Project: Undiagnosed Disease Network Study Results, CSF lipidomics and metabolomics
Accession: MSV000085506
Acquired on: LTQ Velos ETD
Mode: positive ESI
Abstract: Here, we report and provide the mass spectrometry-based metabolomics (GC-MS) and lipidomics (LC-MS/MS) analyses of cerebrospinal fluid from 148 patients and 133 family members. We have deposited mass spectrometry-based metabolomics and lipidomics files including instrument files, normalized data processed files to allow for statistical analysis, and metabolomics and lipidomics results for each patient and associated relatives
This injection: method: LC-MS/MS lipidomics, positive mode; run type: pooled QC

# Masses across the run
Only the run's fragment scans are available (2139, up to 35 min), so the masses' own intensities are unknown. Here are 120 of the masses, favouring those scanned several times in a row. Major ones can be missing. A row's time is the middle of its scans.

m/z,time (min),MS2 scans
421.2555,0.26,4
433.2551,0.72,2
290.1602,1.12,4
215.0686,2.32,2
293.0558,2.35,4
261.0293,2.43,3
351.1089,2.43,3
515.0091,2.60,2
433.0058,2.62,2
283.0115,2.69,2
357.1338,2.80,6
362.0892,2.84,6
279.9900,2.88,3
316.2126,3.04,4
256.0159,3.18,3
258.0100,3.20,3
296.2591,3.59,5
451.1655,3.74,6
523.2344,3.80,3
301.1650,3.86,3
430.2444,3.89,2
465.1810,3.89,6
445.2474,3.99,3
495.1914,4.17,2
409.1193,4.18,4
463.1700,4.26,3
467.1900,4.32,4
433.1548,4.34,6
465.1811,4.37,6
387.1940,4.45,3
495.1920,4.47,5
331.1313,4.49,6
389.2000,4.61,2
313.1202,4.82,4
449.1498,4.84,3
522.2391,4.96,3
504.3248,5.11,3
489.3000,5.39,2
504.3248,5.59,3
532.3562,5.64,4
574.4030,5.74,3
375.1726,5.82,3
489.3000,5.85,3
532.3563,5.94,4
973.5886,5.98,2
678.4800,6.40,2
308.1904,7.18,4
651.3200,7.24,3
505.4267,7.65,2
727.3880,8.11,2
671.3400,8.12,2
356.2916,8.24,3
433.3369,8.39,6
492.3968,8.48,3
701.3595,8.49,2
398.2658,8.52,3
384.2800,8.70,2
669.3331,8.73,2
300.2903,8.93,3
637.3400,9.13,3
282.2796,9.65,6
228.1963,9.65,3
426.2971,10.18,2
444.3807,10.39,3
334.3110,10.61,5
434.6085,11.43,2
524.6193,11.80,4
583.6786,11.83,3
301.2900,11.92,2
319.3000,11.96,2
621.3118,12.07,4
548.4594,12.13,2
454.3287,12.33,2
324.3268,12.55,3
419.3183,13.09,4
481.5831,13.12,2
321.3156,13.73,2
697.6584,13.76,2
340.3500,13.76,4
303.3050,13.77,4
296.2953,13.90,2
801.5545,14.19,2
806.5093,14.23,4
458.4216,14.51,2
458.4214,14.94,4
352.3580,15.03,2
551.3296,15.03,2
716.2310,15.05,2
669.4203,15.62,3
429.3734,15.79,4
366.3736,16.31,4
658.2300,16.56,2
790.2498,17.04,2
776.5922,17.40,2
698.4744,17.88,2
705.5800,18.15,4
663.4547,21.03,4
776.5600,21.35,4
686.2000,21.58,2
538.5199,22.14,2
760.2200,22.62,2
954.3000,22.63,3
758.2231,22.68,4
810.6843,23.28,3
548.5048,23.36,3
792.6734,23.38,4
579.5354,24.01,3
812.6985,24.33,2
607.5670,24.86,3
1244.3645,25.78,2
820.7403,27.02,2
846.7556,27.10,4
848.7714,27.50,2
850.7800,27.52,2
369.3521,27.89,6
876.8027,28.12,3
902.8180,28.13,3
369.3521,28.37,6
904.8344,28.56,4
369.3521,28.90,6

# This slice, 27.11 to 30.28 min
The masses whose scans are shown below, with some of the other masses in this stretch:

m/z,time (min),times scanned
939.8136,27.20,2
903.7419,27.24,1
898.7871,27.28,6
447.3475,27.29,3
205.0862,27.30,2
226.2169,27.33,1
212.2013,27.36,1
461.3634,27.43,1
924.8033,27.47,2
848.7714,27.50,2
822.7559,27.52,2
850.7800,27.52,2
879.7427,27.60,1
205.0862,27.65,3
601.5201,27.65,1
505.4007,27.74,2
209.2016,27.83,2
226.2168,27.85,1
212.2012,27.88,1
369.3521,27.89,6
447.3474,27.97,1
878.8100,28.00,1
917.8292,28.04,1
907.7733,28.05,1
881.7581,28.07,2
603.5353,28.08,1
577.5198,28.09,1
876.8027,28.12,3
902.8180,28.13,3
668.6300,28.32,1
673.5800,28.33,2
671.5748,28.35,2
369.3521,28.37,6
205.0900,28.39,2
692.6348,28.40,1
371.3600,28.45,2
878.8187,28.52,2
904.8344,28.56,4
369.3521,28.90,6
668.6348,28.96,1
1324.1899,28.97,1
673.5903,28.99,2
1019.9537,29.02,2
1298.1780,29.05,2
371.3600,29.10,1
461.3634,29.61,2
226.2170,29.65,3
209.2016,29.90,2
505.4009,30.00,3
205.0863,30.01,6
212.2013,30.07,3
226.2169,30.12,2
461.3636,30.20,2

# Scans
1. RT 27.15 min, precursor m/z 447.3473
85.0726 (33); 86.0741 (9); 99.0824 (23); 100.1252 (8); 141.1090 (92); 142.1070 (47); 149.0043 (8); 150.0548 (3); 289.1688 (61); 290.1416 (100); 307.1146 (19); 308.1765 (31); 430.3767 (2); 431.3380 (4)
Ion formula probably C28H47O4+. This scan alone may not settle the call. Some main peaks are unassigned, so the spectrum may be mixed.

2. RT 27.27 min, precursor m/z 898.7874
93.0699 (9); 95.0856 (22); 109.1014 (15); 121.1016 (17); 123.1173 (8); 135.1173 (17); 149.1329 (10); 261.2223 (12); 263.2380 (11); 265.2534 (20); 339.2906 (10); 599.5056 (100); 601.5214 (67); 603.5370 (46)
triacylglycerol; TG 54:5; C57H100O6; [M+NH4]+.
Assigned peaks: m/z 93.0699 C7H9+; m/z 95.0856 C7H11+; m/z 109.1014 C8H13+; m/z 121.1016 C9H13+; m/z 123.1173 C9H15+; m/z 135.1173 C10H15+; m/z 149.1329 C11H17+; m/z 261.2223 C18H29O+; m/z 263.2380 C18H31O+; m/z 265.2534 C18H33O+; m/z 339.2906 C21H39O3+; m/z 599.5056 C39H67O4+; m/z 601.5214 C39H69O4+; m/z 603.5370 C39H71O4+

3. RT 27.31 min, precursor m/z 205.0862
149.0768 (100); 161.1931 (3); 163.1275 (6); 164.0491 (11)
Composition C12H13O3+; not identified further. This scan alone may not settle the call. Some main peaks are unassigned, so the spectrum may be mixed.

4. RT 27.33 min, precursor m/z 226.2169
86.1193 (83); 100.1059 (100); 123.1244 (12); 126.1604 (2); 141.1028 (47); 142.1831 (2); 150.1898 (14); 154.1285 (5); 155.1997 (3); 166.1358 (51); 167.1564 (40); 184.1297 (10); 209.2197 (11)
Ion formula probably C14H28NO+. This scan alone may not settle the call. Some main peaks are unassigned, so the spectrum may be mixed.

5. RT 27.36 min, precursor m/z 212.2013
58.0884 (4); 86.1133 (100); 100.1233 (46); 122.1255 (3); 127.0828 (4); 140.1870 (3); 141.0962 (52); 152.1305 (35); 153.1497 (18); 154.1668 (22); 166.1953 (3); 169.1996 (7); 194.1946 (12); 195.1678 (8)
Ion formula probably C13H26NO+. Some main peaks are unassigned, so the spectrum may be mixed.

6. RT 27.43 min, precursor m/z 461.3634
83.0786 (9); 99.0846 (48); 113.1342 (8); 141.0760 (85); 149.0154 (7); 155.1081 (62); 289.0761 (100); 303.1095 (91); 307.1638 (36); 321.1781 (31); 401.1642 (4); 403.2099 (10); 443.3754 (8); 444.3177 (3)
Ion formula probably C29H49O4+. Another ion of the same compound would help confirm this. Some main peaks are unassigned, so the spectrum may be mixed.

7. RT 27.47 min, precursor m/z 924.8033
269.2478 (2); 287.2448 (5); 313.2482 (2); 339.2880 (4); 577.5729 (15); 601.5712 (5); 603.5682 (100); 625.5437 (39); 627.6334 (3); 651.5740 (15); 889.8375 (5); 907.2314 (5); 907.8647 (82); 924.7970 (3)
Ion formula probably C59H106NO6+.

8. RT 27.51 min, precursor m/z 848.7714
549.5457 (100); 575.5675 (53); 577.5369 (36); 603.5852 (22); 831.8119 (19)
Composition C53H102NO6+; not identified further. This scan alone may not settle the call.

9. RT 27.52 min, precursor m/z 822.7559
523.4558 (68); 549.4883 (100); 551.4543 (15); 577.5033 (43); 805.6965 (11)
Ion formula probably C51H100NO6+.

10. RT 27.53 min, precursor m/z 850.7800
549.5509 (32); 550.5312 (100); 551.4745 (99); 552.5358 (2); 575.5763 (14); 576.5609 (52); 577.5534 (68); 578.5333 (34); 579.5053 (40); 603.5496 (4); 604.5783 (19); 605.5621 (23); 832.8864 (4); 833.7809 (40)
Ion formula probably C53H102NO6+. The selected precursor is its M+2 isotope peak.

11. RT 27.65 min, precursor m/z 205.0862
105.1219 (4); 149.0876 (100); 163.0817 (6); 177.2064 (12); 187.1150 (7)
Ion formula probably C12H13O3+. Some main peaks are unassigned, so the spectrum may be mixed.

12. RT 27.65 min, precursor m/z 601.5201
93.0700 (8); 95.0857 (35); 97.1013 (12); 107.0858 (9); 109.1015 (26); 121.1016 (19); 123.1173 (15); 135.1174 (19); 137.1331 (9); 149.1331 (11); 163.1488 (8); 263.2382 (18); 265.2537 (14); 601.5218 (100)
Ion formula probably C39H69O4+. Confidence 0.85.
Assigned peaks: m/z 93.0700 C7H9+; m/z 95.0857 C7H11+; m/z 97.1013 C7H13+; m/z 107.0858 C8H11+; m/z 109.1015 C8H13+; m/z 121.1016 C9H13+; m/z 123.1173 C9H15+; m/z 135.1174 C10H15+; m/z 137.1331 C10H17+; m/z 149.1331 C11H17+; m/z 163.1488 C12H19+; m/z 263.2382 C18H31O+; m/z 265.2537 C18H33O+; m/z 601.5218 C39H69O4+ precursor

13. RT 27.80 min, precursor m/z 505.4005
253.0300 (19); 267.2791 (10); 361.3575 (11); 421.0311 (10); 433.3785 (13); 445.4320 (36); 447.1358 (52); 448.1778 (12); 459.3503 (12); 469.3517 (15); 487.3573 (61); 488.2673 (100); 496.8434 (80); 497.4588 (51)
Ion formula probably C30H53N2O4+. This scan alone may not settle the call.

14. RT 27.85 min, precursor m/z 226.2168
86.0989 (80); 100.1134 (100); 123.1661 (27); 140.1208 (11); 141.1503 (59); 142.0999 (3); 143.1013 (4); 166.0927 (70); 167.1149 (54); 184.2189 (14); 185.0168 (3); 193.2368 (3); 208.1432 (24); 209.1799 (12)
Ion formula probably C14H28NO+. This scan alone may not settle the call.

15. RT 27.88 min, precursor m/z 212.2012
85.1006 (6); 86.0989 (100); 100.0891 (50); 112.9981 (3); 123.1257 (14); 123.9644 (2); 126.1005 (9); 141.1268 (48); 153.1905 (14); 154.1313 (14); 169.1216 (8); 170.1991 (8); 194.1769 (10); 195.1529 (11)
Ion formula probably C13H26NO+. Some main peaks are unassigned, so the spectrum may be mixed.

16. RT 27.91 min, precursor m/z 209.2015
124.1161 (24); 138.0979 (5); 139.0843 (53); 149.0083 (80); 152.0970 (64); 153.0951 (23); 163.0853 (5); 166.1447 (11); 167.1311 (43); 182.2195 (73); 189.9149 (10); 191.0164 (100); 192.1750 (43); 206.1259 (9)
Composition C13H25N2+; not identified further. This scan alone may not settle the call.

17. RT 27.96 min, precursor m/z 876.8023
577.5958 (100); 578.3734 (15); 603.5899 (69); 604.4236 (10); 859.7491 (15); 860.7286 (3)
Ion formula probably C55H106NO6+. This scan alone may not settle the call.

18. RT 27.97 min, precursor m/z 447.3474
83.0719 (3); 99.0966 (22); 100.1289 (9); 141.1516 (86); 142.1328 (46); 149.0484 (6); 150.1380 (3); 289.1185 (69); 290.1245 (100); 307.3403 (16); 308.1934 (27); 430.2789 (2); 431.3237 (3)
Ion formula probably C28H47O4+. This scan alone may not settle the call. Some main peaks are unassigned, so the spectrum may be mixed.

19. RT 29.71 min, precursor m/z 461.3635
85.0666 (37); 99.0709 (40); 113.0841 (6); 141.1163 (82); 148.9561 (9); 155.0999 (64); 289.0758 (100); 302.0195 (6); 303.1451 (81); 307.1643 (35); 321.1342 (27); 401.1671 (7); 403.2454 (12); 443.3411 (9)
Ion formula probably C29H49O4+. Another ion of the same compound would help confirm this. Some main peaks are unassigned, so the spectrum may be mixed.

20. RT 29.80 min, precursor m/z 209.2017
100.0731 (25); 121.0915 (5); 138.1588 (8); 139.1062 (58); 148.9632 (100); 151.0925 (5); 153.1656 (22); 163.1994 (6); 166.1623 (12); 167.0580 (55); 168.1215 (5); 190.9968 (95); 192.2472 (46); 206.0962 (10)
Composition C13H25N2+; not identified further. This scan alone may not settle the call.

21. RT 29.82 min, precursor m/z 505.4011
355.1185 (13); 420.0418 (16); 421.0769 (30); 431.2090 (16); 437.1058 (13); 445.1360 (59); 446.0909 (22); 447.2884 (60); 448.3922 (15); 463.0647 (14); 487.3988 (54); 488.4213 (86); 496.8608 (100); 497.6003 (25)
Ion formula probably C30H53N2O4+. This scan alone may not settle the call. Some main peaks are unassigned, so the spectrum may be mixed.

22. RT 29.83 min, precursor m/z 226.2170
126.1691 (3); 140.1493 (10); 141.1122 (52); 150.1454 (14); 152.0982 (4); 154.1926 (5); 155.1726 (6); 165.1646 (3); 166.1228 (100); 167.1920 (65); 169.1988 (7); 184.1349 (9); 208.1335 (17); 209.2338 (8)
Ion formula probably C14H28NO+. This scan alone may not settle the call. Some main peaks are unassigned, so the spectrum may be mixed.

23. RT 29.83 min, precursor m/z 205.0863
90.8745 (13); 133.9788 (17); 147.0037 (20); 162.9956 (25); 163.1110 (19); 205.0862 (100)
Ion formula probably C12H13O3+.

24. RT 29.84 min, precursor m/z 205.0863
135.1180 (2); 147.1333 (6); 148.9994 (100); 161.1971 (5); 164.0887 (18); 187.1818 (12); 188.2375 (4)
Ion formula probably C12H13O3+. This scan alone may not settle the call. Some main peaks are unassigned, so the spectrum may be mixed.

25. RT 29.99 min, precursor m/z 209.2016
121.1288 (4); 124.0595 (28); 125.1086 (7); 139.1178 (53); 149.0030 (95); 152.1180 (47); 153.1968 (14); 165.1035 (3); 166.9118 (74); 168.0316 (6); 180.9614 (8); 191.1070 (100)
Composition C13H25N2+; not identified further. This scan alone may not settle the call.

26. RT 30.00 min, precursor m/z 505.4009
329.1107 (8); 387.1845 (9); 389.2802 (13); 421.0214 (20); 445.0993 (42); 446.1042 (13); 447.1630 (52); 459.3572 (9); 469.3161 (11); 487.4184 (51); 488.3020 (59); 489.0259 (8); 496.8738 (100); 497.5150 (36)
Ion formula probably C30H53N2O4+. This scan alone may not settle the call. Some main peaks are unassigned, so the spectrum may be mixed.

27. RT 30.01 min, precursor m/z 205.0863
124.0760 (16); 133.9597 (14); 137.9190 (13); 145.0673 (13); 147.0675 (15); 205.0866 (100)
Ion formula probably C12H13O3+. This scan alone may not settle the call.

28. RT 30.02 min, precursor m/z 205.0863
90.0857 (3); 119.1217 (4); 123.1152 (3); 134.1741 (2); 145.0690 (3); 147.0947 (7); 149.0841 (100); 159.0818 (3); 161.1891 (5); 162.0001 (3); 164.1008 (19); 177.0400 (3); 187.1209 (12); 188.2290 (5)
Ion formula probably C12H13O3+. This scan alone may not settle the call. Some main peaks are unassigned, so the spectrum may be mixed.

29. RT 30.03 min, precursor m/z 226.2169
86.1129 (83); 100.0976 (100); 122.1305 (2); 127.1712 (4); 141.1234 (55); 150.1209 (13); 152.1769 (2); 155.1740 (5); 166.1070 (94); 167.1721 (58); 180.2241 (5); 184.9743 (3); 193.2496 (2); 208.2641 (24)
Ion formula probably C14H28NO+. This scan alone may not settle the call. Some main peaks are unassigned, so the spectrum may be mixed.

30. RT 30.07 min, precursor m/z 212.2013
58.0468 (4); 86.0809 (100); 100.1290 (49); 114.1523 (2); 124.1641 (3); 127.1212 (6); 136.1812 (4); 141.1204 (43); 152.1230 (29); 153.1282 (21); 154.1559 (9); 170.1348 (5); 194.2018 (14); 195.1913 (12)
Ion formula probably C13H26NO+. This scan alone may not settle the call. Some main peaks are unassigned, so the spectrum may be mixed.

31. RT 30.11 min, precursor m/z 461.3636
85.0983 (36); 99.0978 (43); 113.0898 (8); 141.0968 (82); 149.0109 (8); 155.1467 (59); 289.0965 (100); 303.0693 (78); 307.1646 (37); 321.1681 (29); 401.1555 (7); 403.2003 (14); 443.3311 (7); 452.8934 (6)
Ion formula probably C29H49O4+. Another ion of the same compound would help confirm this. Some main peaks are unassigned, so the spectrum may be mixed.

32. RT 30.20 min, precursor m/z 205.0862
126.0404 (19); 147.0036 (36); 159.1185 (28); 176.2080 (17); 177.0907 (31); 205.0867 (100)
Ion formula probably C12H13O3+.

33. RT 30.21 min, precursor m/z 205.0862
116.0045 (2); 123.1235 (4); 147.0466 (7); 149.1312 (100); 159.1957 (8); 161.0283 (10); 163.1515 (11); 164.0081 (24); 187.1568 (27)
Ion formula probably C12H13O3+. This scan alone may not settle the call. Some main peaks are unassigned, so the spectrum may be mixed.

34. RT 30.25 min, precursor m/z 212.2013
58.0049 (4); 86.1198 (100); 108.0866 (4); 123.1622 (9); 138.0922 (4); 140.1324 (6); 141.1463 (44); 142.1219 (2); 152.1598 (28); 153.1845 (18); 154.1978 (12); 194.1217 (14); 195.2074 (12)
Ion formula probably C13H26NO+. Some main peaks are unassigned, so the spectrum may be mixed.

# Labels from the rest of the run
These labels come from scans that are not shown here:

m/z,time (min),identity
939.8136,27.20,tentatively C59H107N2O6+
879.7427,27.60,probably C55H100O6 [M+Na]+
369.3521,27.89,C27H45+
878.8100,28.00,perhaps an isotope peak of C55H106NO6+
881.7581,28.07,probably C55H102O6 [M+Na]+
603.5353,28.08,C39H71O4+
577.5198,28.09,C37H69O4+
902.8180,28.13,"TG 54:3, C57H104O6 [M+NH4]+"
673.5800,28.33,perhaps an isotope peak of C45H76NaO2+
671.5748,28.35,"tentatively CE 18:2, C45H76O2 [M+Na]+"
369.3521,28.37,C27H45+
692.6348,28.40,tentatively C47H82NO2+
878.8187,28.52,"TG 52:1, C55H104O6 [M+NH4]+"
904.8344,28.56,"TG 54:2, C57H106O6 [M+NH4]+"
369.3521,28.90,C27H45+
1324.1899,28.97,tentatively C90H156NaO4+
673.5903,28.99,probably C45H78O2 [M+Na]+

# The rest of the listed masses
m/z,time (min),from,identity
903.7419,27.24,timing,probably [M+Na]+ of the molecule that gives 898.7871 (TG 54:5)
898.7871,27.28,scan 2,"TG 54:5, C57H100O6 [M+NH4]+"
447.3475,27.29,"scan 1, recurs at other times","tentatively C28H47O4+ (the spectrum may be mixed) (perhaps background, or a peak's tail)"
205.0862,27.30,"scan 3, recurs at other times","probably C12H13O3+ (the spectrum may be mixed) (perhaps background, or a peak's tail)"
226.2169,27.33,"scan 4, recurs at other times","tentatively C14H28NO+ (the spectrum may be mixed) (perhaps background, or a peak's tail)"
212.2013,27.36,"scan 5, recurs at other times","tentatively C13H26NO+ (the spectrum may be mixed) (perhaps background, or a peak's tail)"
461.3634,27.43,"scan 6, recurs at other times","tentatively C29H49O4+ (the spectrum may be mixed) (perhaps background, or a peak's tail)"
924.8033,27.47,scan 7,tentatively C59H106NO6+
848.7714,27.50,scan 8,probably C53H102NO6+
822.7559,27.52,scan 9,tentatively C51H100NO6+
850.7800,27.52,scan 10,perhaps an isotope peak of C53H102NO6+
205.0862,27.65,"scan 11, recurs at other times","tentatively C12H13O3+ (the spectrum may be mixed) (perhaps background, or a peak's tail)"
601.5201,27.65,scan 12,tentatively C39H69O4+
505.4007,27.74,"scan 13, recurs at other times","tentatively C30H53N2O4+ (perhaps background, or a peak's tail)"
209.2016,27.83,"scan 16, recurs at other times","probably C13H25N2+ (perhaps background, or a peak's tail)"
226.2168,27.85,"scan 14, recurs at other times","tentatively C14H28NO+ (perhaps background, or a peak's tail)"
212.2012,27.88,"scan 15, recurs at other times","tentatively C13H26NO+ (the spectrum may be mixed) (perhaps background, or a peak's tail)"
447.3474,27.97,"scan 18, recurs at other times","tentatively C28H47O4+ (the spectrum may be mixed) (perhaps background, or a peak's tail)"
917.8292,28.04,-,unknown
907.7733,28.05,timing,probably [M+Na]+ of the molecule that gives 902.8180 (TG 54:3)
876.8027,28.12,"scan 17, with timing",probably [M+NH4]+ of the molecule that gives 881.7581 (C55H102O6)
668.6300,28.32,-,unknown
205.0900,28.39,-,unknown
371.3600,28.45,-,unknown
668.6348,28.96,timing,probably [M+NH4]+ of the molecule that gives 673.5903 (C45H78O2)
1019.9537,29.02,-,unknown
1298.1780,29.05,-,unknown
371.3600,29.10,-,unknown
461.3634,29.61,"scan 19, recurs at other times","tentatively C29H49O4+ (the spectrum may be mixed) (perhaps background, or a peak's tail)"
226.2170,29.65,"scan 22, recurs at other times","tentatively C14H28NO+ (the spectrum may be mixed) (perhaps background, or a peak's tail)"
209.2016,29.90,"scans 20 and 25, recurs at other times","probably C13H25N2+ (perhaps background, or a peak's tail)"
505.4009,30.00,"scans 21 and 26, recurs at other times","tentatively C30H53N2O4+ (the spectrum may be mixed) (perhaps background, or a peak's tail)"
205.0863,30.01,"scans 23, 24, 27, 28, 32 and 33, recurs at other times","tentatively C12H13O3+ (perhaps background, or a peak's tail)"
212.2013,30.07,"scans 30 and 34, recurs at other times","tentatively C13H26NO+ (the spectrum may be mixed) (perhaps background, or a peak's tail)"
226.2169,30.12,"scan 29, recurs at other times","tentatively C14H28NO+ (the spectrum may be mixed) (perhaps background, or a peak's tail)"
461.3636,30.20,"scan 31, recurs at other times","tentatively C29H49O4+ (the spectrum may be mixed) (perhaps background, or a peak's tail)"

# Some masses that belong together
- At 27.28 min, 2 masses probably come from one molecule, TG 54:5 (C57H100O6): 898.7871 [M+NH4]+ and 903.7419 [M+Na]+.
- At 28.07 min, 2 masses probably come from one molecule, C55H102O6: 881.7581 [M+Na]+ and 876.8027 [M+NH4]+.
- At 28.13 min, 2 masses probably come from one molecule, TG 54:3 (C57H104O6): 902.8180 [M+NH4]+ and 907.7733 [M+Na]+.
- At 28.99 min, 2 masses probably come from one molecule, C45H78O2: 673.5903 [M+Na]+ and 668.6348 [M+NH4]+.